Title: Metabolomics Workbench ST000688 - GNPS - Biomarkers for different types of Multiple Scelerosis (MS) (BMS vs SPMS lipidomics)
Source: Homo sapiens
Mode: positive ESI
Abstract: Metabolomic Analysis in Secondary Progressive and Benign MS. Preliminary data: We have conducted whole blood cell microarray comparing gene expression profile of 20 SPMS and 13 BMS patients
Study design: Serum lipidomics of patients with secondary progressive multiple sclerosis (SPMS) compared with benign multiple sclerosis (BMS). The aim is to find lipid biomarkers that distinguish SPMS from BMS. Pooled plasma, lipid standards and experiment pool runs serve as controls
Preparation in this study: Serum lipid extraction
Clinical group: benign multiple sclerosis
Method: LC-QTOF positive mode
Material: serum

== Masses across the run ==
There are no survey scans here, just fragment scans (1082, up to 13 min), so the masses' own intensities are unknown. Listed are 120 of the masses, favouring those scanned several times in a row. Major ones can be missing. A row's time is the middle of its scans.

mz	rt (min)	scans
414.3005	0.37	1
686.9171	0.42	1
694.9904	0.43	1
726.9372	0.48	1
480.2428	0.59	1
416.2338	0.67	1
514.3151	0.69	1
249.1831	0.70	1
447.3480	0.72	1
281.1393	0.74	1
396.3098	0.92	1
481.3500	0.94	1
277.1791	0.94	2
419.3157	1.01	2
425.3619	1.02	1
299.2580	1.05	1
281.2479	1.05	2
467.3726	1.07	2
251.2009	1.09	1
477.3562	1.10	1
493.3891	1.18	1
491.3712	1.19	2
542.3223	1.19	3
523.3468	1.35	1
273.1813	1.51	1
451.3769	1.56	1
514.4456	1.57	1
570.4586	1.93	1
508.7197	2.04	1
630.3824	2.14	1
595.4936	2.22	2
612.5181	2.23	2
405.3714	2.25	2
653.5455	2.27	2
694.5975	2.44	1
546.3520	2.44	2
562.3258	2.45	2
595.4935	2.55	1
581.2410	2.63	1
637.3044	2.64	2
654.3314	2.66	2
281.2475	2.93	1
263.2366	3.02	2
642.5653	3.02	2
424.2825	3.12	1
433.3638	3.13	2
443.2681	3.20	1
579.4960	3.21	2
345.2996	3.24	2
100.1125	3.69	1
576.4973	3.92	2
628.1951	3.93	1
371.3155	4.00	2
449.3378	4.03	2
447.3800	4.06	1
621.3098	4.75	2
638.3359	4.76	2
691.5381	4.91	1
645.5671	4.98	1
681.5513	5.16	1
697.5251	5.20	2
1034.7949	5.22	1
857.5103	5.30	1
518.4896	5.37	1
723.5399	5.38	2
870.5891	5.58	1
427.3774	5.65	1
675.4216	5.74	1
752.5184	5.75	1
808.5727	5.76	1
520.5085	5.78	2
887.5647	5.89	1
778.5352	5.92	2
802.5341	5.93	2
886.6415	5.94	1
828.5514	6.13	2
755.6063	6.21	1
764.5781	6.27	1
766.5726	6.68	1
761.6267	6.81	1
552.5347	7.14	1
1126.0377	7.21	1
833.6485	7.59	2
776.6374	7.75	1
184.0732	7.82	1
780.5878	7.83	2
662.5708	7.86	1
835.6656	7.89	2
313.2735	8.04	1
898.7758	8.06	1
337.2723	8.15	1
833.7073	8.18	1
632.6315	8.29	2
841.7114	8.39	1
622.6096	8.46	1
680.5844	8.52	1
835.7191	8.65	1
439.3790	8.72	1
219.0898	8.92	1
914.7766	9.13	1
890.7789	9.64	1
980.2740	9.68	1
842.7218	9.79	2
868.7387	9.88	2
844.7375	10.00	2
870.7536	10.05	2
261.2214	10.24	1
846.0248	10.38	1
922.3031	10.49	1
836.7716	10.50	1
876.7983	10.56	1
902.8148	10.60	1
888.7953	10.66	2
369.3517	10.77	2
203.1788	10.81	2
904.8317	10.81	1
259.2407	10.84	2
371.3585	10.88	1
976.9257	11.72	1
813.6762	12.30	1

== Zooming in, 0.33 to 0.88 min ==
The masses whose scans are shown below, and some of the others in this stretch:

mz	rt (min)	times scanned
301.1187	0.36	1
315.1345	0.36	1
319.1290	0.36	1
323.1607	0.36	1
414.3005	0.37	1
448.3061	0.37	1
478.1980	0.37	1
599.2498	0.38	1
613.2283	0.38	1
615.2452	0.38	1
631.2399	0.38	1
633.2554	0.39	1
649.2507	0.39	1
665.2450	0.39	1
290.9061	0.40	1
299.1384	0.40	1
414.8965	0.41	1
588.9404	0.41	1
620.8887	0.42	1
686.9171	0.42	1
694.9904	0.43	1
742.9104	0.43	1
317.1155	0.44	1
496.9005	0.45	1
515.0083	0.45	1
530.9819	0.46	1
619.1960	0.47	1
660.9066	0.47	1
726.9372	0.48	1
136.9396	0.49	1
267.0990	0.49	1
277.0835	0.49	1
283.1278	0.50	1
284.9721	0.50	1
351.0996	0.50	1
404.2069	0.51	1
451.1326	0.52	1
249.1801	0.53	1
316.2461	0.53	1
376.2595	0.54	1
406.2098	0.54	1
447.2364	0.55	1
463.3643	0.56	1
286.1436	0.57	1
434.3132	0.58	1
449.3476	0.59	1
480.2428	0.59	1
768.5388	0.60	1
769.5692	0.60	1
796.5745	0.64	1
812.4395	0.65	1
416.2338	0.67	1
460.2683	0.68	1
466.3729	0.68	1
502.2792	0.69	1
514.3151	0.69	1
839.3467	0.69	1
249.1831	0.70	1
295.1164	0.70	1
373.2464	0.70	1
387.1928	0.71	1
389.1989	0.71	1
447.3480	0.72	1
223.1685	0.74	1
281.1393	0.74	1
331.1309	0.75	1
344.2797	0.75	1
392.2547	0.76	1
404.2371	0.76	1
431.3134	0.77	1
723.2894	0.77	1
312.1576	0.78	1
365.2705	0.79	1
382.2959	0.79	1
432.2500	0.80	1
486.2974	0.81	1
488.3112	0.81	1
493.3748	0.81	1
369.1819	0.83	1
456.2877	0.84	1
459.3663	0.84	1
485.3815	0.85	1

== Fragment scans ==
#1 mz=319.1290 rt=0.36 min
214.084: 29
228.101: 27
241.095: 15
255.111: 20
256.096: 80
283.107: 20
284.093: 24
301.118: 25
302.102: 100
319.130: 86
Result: Composition C16H19N2O5+; not identified further.
Peaks: 214.084: C10H14O5+•; 228.101: C14H14NO2+ (loss of C2H5NO3); 241.095: C14H13N2O2+ (loss of C2H6O3); 255.111: C15H15N2O2+ (loss of CH2O2 + H2O); 256.096: C15H14NO3+ (loss of CH5NO2); 283.107: C16H15N2O3+ (loss of 2 H2O); 284.093: C16H14NO4+ (loss of H2O + NH3); 301.118: C16H17N2O4+ (loss of H2O); 302.102: C16H16NO5+ (loss of NH3); 319.130: precursor

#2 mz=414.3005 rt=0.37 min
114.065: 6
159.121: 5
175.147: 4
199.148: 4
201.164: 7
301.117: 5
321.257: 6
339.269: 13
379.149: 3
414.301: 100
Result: Composition C26H40NO3+; not identified further.
Peaks: 175.147: C13H19+; 199.148: C15H19+; 201.164: C15H21+; 321.257: C24H33+ (loss of C2H7NO3); 339.269: C24H35O+ (loss of C2H5NO2); 414.301: precursor

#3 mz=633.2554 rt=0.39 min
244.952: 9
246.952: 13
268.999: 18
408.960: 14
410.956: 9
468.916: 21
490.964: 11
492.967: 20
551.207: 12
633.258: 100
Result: Ion formula probably C33H37N4O9+. Another ion of the same compound would help confirm this.

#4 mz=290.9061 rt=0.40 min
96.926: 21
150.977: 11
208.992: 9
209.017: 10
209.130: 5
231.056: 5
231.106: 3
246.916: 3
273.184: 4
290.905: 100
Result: Likely inorganic or metal-containing ion. A better scan would help confirm this.

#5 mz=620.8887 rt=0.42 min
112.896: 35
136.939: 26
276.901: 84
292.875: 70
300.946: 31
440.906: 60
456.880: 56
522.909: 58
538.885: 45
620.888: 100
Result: Likely inorganic or metal-containing ion.

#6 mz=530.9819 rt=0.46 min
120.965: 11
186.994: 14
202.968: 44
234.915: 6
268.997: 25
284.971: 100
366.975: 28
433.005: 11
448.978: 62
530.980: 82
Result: Likely inorganic or metal-containing ion.

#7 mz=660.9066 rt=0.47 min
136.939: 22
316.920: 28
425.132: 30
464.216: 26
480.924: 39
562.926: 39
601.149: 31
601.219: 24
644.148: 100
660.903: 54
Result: Likely inorganic or metal-containing ion. A better scan would help confirm this.

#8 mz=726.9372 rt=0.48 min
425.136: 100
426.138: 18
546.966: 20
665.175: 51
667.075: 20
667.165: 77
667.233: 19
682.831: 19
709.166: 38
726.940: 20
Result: Reads as salt cluster ion (C14H24O18PNa6K2+). A better scan would help confirm this.

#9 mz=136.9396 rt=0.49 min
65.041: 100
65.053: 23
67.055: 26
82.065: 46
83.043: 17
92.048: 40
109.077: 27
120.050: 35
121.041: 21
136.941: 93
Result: No annotation.

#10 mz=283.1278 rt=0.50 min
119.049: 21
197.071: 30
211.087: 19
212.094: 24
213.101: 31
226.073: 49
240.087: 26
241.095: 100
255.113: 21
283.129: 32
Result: Ion formula probably C11H20N2NaO5+. The call may need more than this one scan.

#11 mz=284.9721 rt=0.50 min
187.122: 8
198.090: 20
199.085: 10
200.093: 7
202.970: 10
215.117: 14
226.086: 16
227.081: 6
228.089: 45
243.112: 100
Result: Reads as salt cluster ion (C6H9O6Na3K+). A better scan would help confirm this.

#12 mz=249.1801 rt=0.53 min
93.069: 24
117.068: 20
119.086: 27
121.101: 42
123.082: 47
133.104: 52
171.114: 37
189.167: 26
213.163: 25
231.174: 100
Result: No confident match or formula.

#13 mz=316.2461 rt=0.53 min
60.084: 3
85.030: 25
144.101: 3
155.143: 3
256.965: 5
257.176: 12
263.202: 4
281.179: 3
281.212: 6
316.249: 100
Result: Lipid: CAR 10:0 (C17H33NO4, [M+H]+). Branching and the place of the chain on the backbone are not determined.
Peaks: 155.143: C10H19O+; 263.202: C17H27O2+ (loss of 2 H2O + NH3); 281.212: C17H29O3+ (loss of H2O + NH3); 316.249: precursor

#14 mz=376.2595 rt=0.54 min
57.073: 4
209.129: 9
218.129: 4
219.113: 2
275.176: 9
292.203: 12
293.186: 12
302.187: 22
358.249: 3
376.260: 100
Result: [M+H]+ of C21H33N3O3; best candidate, uncertain: CC(C)(C)C(=O)Nc1cc(NC(=O)C(C)(C)C)cc(NC(=O)C(C)(C)C)c1.
Peaks: 209.129: C11H17N2O2+; 218.129: C12H16N3O+; 219.113: C12H15N2O2+; 275.176: C16H23N2O2+; 292.203: C16H26N3O2+ (loss of C5H8O); 293.186: C16H25N2O3+ (loss of C5H9N); 302.187: C17H24N3O2+ (loss of C4H10O); 358.249: C21H32N3O2+ (loss of H2O); 376.260: precursor
Structure candidates for C21H33N3O3 [M+H]+, most likely first: CC(C)(C)C(=O)Nc1cc(NC(=O)C(C)(C)C)cc(NC(=O)C(C)(C)C)c1 (70%); something else (30%)

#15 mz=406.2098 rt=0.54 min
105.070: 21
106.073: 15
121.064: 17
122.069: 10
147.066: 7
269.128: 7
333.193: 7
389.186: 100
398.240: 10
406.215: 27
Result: By mass alone: 105.070 C8H9+. Tentative formulas, best first: C22H29N3NaO3+ 0.19.

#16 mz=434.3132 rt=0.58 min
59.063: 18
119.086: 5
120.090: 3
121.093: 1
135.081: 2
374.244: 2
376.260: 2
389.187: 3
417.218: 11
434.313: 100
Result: By mass alone: 135.081 C9H11O+, 119.086 C9H11+.

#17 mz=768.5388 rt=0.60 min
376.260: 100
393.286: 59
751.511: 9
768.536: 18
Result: Elutes with scan 14, and together they fit one molecule, C21H33N3O3, as [M+H]+ there and [2M+NH4]+ here. [2M+NH4]+ of C21H33N3O3; best candidate, uncertain: CC(C)(C)C(=O)Nc1cc(NC(=O)C(C)(C)C)cc(NC(=O)C(C)(C)C)c1. Another ion of the same compound would help confirm this.
Peaks: 393.286: C21H37N4O3+; 751.511: C42H67N6O6+ (loss of NH3); 768.536: precursor

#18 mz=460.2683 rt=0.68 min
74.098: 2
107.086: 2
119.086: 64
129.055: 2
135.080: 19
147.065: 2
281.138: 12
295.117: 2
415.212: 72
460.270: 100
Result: Ion formula probably C26H38NO6+.
Peaks: 119.086: C9H11+; 135.080: C9H11O+; 281.138: C15H21O5+; 415.212: C24H31O6+ (loss of C2H7N); 460.270: precursor

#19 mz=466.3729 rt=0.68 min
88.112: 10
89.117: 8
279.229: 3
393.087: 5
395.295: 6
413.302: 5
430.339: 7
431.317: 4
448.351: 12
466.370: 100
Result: Ion formula probably C24H52NO7+. The call may need more than this one scan.

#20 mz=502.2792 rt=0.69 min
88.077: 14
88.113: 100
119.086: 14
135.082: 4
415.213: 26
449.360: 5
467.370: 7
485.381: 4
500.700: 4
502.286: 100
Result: By mass alone: 119.086 C9H11+, 88.113 C5H14N+.

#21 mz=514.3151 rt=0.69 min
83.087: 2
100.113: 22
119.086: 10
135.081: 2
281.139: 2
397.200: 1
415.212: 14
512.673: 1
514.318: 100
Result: By mass alone: 135.081 C9H11O+, 119.086 C9H11+, 100.113 C6H14N+. Tentative formulas, best first: C30H44NO6+ 0.49.

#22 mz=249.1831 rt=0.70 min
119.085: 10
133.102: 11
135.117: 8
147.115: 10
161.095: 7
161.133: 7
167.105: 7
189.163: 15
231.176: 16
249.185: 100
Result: Composition C16H25O2+; not identified further.
Peaks: 119.085: C9H11+; 135.117: C10H15+; 161.095: C11H13O+ (loss of C5H12O); 161.133: C12H17+ (loss of C4H8O2); 189.163: C14H21+ (loss of C2H4O2); 249.185: precursor

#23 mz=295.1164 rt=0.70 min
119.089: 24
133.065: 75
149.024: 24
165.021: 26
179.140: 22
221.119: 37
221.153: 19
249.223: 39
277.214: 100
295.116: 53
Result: Ion formula probably C15H19O6+. A better scan would help confirm this.

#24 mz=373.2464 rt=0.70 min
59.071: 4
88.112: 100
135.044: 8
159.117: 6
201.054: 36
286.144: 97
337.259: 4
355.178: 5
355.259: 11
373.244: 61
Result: By mass alone: 159.117 C12H15+, 88.112 C5H14N+. Tentative formulas, best first: C22H33N2O3+ 0.11.

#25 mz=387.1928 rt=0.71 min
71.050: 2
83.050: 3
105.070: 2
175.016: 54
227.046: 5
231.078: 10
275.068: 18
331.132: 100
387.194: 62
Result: Ion formula probably C21H27N2O5+. A better scan would help confirm this.

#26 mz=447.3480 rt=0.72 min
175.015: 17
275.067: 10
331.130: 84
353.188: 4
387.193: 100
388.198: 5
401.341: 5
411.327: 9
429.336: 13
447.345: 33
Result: Ion formula probably C28H47O4+. The call may need more than this one scan. Much of the strong signal is not assigned to this ion.

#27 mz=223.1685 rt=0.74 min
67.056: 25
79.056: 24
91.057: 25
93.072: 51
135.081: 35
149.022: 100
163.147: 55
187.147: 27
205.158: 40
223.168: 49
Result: Ion formula probably C14H23O2+. The call may need more than this one scan. Much of the strong signal is not assigned to this ion.

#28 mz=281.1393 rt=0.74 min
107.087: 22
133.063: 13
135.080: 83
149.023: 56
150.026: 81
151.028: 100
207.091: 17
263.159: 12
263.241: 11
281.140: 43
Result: Composition C15H21O5+; not identified further. A better scan would help confirm this.

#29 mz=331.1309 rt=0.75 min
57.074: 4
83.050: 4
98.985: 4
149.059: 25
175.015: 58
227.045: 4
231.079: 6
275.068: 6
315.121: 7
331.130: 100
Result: Tentative formulas, best first: C15H24O6P+ 0.30.

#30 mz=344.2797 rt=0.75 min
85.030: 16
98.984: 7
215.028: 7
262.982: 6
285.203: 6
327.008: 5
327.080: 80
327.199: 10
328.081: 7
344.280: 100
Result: Ion formula probably C19H38NO4+.

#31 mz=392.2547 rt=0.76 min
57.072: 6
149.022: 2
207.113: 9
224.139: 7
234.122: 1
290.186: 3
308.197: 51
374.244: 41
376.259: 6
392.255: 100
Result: Ion C21H34N3O4+, likely [M+H]+ of C21H33N3O4; structure open.
Peaks: 149.022: C8H5O3+; 207.113: C11H15N2O2+; 224.139: C11H18N3O2+; 290.186: C16H24N3O2+; 308.197: C16H26N3O3+ (loss of C5H8O); 374.244: C21H32N3O3+ (loss of H2O); 392.255: precursor
Structure candidates for C21H33N3O4 [M+H]+, most likely first: CC(C)(C)C(=O)Nc1cc(NC(=O)C(C)(C)C)c(O)c(NC(=O)C(C)(C)C)c1 (in silico) (19%); something else (81%)

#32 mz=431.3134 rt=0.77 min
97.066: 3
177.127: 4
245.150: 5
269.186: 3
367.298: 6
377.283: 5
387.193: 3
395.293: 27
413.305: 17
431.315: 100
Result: Level 3: C27H42O4 | [M+H]+ | CC(CCCC(C)C1CCC2C3C(O)CC4=CC(=O)CCC4(C)C3CCC12C)C(=O)O or isomer.
Peaks: 177.127: C12H17O+; 367.298: C26H39O+ (loss of CH2O2 + H2O); 377.283: C27H37O+ (loss of 3 H2O); 395.293: C27H39O2+ (loss of 2 H2O); 413.305: C27H41O3+ (loss of H2O); 431.315: precursor

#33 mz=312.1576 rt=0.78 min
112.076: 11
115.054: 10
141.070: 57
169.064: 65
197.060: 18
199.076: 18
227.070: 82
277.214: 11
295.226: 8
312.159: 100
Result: [M+H]+ of C19H21NO3, probably Piperettine, O=C(C=CC=CC=Cc1ccc2c(c1)OCO2)N1CCCCC1.
Peaks: 112.076: C6H10NO+ from *C(=O)N1CCCCC1; 115.054: C9H7+; 141.070: C11H9+; 169.064: C12H9O+; 197.060: C13H9O2+; 199.076: C13H11O2+ from *C=CC=CC=Cc1ccc2c(c1)OCO2; 227.070: C14H11O3+ from *C(=O)C=CC=CC=Cc1ccc2c(c1)OCO2; 312.159: precursor
Structure candidates for C19H21NO3 [M+H]+, most likely first: Piperettine, O=C(C=CC=CC=Cc1ccc2c(c1)OCO2)N1CCCCC1 (71%); something else (29%)

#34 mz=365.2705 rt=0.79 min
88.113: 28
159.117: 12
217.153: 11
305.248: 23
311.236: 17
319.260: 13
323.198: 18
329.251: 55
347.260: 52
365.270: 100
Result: Mass differences fit H2O to 347.260, 2 H2O to 329.251, C2H4O2 to 305.248. By mass alone: 159.117 C12H15+.

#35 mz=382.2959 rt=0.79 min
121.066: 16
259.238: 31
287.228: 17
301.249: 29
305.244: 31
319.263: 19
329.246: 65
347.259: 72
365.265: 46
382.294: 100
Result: Ion formula probably C22H40NO4+. A better scan would help confirm this.

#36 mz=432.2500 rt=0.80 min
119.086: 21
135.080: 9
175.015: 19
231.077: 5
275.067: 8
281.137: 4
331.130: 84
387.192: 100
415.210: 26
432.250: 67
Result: Mass differences fit C2H7N to 387.192. By mass alone: 119.086 C9H11+. Tentative formulas, best first: C21H39NO6P+ 0.38.

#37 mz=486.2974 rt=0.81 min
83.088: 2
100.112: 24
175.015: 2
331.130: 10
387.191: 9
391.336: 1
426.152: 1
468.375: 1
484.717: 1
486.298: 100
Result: By mass alone: 100.112 C6H14N+. Tentative formulas, best first: C25H45NO6P+ 0.40.

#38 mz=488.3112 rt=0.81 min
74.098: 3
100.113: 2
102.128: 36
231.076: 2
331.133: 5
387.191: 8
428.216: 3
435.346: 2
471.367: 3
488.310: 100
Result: By mass alone: 102.128 C6H16N+, 100.113 C6H14N+.

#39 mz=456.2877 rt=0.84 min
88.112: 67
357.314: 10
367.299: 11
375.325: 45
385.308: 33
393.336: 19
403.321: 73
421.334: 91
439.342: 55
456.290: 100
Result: By mass alone: 88.112 C5H14N+.

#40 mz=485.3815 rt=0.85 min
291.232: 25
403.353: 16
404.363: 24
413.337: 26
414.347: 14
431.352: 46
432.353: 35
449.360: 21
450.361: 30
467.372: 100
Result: Mass differences fit H2O to 467.372, 2 H2O to 449.360, 3 H2O to 431.352.

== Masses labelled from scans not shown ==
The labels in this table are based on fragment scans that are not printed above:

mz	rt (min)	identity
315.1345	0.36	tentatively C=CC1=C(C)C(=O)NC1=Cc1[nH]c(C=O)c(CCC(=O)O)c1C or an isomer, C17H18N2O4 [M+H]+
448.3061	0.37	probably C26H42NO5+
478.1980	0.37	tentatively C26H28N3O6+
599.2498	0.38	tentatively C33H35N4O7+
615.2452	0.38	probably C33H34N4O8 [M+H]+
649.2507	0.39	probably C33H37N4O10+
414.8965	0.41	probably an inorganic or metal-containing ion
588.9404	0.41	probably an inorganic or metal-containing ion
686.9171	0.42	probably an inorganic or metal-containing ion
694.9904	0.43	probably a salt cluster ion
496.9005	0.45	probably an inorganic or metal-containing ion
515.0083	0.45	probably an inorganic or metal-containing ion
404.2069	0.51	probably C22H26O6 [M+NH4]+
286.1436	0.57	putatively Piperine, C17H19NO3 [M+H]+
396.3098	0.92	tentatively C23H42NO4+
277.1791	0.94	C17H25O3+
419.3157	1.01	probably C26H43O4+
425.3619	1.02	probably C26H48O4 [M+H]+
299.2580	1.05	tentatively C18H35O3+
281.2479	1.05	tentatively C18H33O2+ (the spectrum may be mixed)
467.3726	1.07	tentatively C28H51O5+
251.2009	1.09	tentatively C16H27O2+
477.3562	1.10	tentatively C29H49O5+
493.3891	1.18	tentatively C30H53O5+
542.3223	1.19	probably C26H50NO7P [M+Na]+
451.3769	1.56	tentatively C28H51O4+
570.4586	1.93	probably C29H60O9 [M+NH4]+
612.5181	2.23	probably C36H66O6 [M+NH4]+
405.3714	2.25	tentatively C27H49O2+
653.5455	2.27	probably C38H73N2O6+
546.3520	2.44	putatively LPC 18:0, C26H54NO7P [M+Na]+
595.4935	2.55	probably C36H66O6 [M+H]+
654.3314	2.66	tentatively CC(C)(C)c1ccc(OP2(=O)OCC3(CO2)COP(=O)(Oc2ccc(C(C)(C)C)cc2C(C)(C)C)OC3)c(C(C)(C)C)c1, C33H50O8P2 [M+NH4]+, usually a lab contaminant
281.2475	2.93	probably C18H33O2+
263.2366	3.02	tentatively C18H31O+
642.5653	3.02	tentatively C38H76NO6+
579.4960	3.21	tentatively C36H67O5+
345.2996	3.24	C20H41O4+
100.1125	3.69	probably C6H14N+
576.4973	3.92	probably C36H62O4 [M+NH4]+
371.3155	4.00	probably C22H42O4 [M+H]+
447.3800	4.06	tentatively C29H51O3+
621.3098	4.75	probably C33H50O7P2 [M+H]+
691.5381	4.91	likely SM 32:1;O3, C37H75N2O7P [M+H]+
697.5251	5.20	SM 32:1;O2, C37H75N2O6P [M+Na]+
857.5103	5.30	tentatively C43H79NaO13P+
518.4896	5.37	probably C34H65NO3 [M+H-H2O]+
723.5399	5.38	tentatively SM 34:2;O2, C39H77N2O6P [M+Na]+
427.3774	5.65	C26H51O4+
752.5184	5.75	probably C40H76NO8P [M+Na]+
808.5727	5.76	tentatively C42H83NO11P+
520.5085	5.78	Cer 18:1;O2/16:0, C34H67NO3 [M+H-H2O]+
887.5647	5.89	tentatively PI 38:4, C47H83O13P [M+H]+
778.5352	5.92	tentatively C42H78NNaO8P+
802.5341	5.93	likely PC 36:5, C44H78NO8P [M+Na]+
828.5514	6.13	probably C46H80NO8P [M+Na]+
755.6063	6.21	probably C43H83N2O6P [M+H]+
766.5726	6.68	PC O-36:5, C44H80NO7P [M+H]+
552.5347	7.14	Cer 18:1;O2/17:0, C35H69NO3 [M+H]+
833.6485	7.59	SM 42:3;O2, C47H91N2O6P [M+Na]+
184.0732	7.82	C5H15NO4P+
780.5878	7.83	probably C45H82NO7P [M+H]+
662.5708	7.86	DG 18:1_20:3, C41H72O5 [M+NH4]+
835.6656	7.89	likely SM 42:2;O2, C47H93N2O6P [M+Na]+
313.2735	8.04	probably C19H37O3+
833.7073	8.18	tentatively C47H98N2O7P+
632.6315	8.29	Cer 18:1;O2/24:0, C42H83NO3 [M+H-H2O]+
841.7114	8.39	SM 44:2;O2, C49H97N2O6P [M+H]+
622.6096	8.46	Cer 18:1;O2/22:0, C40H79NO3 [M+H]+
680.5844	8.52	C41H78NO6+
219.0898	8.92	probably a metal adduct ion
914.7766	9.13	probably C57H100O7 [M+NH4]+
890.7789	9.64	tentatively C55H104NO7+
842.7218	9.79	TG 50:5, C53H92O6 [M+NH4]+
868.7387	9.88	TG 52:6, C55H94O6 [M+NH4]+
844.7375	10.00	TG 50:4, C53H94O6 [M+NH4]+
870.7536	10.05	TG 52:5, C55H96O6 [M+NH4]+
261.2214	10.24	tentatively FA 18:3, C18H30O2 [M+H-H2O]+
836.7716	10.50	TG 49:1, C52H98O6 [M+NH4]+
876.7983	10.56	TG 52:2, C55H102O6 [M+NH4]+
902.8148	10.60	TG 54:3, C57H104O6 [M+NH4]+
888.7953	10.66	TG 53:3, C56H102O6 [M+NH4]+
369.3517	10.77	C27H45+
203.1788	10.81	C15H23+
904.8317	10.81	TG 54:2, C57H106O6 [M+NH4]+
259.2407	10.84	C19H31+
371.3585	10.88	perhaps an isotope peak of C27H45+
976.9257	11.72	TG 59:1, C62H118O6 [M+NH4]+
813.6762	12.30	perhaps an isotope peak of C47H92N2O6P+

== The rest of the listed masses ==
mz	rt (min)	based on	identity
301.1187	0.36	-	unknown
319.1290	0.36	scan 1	C16H19N2O5+
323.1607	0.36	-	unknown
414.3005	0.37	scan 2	C26H40NO3+
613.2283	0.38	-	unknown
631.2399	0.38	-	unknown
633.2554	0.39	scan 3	tentatively C33H37N4O9+
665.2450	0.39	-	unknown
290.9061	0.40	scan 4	probably an inorganic or metal-containing ion
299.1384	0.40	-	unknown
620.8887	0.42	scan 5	probably an inorganic or metal-containing ion
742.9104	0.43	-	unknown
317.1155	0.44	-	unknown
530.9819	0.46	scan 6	probably an inorganic or metal-containing ion
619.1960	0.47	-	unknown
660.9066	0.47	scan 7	probably an inorganic or metal-containing ion
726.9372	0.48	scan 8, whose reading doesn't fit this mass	unknown
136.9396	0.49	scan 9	unknown
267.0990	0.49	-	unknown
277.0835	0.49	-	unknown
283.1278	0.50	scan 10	tentatively C11H20N2NaO5+
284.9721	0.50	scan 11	probably a salt cluster ion
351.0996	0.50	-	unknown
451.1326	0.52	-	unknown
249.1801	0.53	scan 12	unknown
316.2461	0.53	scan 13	CAR 10:0, C17H33NO4 [M+H]+
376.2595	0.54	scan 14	tentatively CC(C)(C)C(=O)Nc1cc(NC(=O)C(C)(C)C)cc(NC(=O)C(C)(C)C)c1, C21H33N3O3 [M+H]+, usually a lab contaminant
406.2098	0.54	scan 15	unknown
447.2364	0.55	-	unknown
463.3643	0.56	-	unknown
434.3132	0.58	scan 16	unknown
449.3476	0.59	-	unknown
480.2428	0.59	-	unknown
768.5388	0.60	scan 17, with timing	probably [2M+NH4]+ of the molecule that gives 376.2595 (C21H33N3O3), usually a lab contaminant
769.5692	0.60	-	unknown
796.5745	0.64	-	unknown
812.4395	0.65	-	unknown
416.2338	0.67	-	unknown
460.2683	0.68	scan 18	tentatively C26H38NO6+
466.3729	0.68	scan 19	tentatively C24H52NO7+
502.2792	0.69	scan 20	unknown
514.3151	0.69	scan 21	unknown
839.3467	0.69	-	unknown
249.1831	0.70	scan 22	C16H25O2+
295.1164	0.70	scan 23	tentatively C15H19O6+
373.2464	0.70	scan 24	unknown
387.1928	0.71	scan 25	tentatively C21H27N2O5+
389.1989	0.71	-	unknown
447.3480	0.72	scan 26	tentatively C28H47O4+ (the spectrum may be mixed)
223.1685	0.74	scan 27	tentatively C14H23O2+ (the spectrum may be mixed)
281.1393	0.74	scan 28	probably C15H21O5+
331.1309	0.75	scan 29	unknown
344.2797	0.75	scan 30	tentatively C19H38NO4+
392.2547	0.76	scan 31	probably C21H33N3O4 [M+H]+
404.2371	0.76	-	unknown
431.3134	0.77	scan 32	tentatively CC(CCCC(C)C1CCC2C3C(O)CC4=CC(=O)CCC4(C)C3CCC12C)C(=O)O or an isomer, C27H42O4 [M+H]+
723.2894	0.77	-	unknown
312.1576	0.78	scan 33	likely Piperettine, C19H21NO3 [M+H]+
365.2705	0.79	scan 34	unknown
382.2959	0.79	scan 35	tentatively C22H40NO4+
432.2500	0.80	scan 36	unknown
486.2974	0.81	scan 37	unknown
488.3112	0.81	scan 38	unknown
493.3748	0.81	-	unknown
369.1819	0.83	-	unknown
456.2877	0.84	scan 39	unknown
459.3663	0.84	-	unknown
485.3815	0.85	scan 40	unknown
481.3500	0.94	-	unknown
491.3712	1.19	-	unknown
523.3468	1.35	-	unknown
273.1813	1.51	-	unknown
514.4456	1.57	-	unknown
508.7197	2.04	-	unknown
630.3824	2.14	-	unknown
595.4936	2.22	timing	probably [M+H]+ of the molecule that gives 612.5181 (C36H66O6)
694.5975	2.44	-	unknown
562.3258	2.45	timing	probably [M+K]+ of the molecule that gives 546.3520 (putatively LPC 18:0)
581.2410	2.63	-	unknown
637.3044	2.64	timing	probably [M+H]+ of the molecule that gives 654.3314 (C33H50O8P2), usually a lab contaminant
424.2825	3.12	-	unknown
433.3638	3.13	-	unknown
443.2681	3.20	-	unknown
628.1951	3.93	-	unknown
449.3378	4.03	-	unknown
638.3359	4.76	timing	probably [M+NH4]+ of the molecule that gives 621.3098 (C33H50O7P2)
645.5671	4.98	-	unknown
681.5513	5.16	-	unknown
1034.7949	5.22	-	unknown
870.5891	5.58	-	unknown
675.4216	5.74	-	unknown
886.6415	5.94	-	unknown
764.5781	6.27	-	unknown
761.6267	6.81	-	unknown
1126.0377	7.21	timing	probably [2M+Na]+ of the molecule that gives 552.5347 (Cer 18:1;O2/17:0)
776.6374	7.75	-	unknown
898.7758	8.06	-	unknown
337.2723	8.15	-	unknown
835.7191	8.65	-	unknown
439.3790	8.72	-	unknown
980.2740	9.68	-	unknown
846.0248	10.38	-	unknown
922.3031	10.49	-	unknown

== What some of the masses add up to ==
- At 0.54 min, 2 masses probably come from one molecule, tentatively CC(C)(C)C(=O)Nc1cc(NC(=O)C(C)(C)C)cc(NC(=O)C(C)(C)C)c1 (C21H33N3O3), usually a lab contaminant: 376.2595 [M+H]+ and 768.5388 [2M+NH4]+.
- At 2.23 min, 2 masses probably come from one molecule, C36H66O6: 612.5181 [M+NH4]+ and 595.4936 [M+H]+.
- At 2.44 min, 2 masses probably come from one molecule, putatively LPC 18:0 (C26H54NO7P): 546.3520 [M+Na]+ and 562.3258 [M+K]+.
- At 2.66 min, 2 masses probably come from one molecule, tentatively CC(C)(C)c1ccc(OP2(=O)OCC3(CO2)COP(=O)(Oc2ccc(C(C)(C)C)cc2C(C)(C)C)OC3)c(C(C)(C)C)c1 (C33H50O8P2), usually a lab contaminant: 654.3314 [M+NH4]+ and 637.3044 [M+H]+.
- At 4.75 min, 2 masses probably come from one molecule, C33H50O7P2: 621.3098 [M+H]+ and 638.3359 [M+NH4]+.
- At 7.14 min, 2 masses probably come from one molecule, Cer 18:1;O2/17:0 (C35H69NO3): 552.5347 [M+H]+ and 1126.0377 [2M+Na]+.